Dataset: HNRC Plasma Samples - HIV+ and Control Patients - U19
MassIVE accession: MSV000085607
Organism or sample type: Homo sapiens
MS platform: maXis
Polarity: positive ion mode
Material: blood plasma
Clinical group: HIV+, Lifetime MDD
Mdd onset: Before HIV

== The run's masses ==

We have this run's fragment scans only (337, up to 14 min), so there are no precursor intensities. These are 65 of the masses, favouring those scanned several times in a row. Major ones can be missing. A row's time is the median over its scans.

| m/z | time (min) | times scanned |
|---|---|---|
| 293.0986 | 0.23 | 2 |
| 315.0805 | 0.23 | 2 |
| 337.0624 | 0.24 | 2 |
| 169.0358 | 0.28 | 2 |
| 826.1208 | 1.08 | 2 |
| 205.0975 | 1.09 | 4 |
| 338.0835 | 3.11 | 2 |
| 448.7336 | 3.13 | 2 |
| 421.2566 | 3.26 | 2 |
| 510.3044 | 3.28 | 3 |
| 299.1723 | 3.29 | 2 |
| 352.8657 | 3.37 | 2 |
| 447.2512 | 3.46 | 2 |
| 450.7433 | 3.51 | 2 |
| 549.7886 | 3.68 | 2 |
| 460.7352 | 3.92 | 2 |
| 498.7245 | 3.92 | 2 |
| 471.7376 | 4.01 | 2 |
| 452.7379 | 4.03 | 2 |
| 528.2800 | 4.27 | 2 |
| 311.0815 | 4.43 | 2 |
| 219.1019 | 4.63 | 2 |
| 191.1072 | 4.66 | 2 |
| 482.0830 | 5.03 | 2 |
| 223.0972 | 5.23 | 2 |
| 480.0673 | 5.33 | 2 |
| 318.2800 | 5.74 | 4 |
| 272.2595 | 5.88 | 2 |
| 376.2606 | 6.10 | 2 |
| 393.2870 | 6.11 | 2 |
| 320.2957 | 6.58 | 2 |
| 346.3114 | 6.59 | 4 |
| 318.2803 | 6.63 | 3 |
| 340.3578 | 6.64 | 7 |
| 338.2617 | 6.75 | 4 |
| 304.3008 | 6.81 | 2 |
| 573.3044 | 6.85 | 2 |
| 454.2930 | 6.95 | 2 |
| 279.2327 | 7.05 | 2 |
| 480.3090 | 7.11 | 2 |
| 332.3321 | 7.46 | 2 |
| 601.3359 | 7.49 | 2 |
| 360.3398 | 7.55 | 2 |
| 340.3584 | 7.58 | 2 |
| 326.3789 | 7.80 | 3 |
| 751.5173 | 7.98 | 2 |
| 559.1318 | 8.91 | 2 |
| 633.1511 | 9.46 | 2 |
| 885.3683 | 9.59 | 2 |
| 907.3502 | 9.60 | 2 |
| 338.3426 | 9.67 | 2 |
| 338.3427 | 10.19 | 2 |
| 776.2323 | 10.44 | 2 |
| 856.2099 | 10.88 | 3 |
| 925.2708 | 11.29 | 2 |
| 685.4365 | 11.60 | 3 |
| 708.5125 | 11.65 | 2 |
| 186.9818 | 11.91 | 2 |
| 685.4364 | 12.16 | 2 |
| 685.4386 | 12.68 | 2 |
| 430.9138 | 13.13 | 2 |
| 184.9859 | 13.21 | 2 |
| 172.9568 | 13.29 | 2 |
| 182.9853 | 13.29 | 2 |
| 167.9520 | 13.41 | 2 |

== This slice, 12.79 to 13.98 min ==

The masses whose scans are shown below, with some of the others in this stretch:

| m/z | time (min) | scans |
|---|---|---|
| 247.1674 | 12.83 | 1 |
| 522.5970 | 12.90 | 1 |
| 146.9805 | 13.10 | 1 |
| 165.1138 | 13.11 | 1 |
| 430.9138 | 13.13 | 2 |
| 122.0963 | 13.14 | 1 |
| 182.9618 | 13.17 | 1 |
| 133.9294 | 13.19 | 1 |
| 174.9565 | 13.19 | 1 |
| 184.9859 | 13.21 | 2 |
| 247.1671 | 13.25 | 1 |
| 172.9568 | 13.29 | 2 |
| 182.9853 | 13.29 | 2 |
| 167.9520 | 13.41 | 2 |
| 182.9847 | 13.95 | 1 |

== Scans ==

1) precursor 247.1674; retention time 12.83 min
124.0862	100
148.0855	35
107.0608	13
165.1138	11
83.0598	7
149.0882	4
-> Tentative composition C12H19N6+.
Peak formulas, by exact mass:
165.1138 C8H13N4+ loss of C4H6N2
124.0862 C6H10N3+
107.0608 C6H7N2+
83.0598 C4H7N2+

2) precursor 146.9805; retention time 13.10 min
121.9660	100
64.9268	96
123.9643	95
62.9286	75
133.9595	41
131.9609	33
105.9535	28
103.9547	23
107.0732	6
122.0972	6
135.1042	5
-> Reads as inorganic or metal-containing ion.

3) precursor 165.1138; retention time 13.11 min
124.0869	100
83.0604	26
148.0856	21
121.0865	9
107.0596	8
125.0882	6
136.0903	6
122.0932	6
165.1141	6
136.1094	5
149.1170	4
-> Ion formula C8H13N4+; adduct and structure open. A better scan would help confirm this.
Peak formulas, by exact mass:
165.1141 C8H13N4+ precursor
124.0869 C6H10N3+ loss of C2H3N
107.0596 C6H7N2+ loss of C2H6N2
83.0604 C4H7N2+ loss of C4H6N2

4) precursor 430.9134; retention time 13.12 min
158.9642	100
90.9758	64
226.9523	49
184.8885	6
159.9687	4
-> Reads as salt cluster ion.

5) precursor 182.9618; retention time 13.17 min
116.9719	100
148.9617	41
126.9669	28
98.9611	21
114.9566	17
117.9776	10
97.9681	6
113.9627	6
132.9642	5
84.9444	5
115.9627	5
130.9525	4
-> Reads as inorganic or metal-containing ion.

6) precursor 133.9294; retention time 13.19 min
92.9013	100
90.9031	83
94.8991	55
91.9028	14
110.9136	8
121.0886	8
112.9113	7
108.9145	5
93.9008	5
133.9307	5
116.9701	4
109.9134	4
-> Reads as inorganic or metal-containing ion.

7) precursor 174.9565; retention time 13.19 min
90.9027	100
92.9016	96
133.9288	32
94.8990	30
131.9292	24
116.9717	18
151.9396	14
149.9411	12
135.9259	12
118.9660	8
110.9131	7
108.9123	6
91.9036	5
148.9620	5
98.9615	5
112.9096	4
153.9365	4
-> Reads as inorganic or metal-containing ion.

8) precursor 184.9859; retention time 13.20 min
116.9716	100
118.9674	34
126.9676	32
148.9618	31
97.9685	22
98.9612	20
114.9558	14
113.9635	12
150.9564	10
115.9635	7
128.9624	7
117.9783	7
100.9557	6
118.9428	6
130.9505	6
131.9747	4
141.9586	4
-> Reads as inorganic or metal-containing ion.

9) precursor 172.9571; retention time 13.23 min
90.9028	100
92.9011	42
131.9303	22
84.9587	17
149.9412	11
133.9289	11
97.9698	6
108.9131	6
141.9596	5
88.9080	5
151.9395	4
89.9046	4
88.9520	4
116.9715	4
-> Reads as inorganic or metal-containing ion.

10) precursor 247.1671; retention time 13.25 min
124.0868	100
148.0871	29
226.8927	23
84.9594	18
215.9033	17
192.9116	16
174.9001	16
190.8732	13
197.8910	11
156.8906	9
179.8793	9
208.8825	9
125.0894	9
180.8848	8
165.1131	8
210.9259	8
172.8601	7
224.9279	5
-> Tentative composition C12H19N6+.
Peak formulas, by exact mass:
165.1131 C8H13N4+ loss of C4H6N2
148.0871 C8H10N3+ loss of C4H9N3
124.0868 C6H10N3+

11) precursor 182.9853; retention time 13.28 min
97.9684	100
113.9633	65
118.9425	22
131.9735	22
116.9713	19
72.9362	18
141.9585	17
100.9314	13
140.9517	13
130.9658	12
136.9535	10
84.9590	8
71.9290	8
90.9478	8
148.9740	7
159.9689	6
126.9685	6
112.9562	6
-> Reads as inorganic or metal-containing ion.

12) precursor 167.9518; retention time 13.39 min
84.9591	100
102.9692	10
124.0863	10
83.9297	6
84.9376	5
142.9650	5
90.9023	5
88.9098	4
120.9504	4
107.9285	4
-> Reads as inorganic or metal-containing ion.

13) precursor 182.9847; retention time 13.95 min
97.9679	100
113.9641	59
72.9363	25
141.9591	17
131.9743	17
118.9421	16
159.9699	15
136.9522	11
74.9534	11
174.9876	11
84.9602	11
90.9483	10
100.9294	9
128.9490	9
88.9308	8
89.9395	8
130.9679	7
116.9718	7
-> Reads as inorganic or metal-containing ion.

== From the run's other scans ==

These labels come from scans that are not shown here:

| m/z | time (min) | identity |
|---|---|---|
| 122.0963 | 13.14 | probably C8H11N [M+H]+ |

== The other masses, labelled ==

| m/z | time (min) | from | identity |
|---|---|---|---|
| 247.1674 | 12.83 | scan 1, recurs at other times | tentatively C12H19N6+ (perhaps background, or a peak's tail) |
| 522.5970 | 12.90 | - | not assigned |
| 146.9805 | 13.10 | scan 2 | probably an inorganic or metal-containing ion |
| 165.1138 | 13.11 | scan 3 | probably C8H13N4+ |
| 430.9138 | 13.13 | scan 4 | probably a salt cluster ion |
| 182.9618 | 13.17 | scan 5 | probably an inorganic or metal-containing ion |
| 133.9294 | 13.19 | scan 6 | probably an inorganic or metal-containing ion |
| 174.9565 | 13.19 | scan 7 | probably an inorganic or metal-containing ion |
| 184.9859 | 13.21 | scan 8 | probably an inorganic or metal-containing ion |
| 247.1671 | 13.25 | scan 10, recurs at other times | tentatively C12H19N6+ (perhaps background, or a peak's tail) |
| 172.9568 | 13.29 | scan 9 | probably an inorganic or metal-containing ion |
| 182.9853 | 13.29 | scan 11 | probably an inorganic or metal-containing ion |
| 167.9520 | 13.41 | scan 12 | probably an inorganic or metal-containing ion |
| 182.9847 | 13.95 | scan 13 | probably an inorganic or metal-containing ion |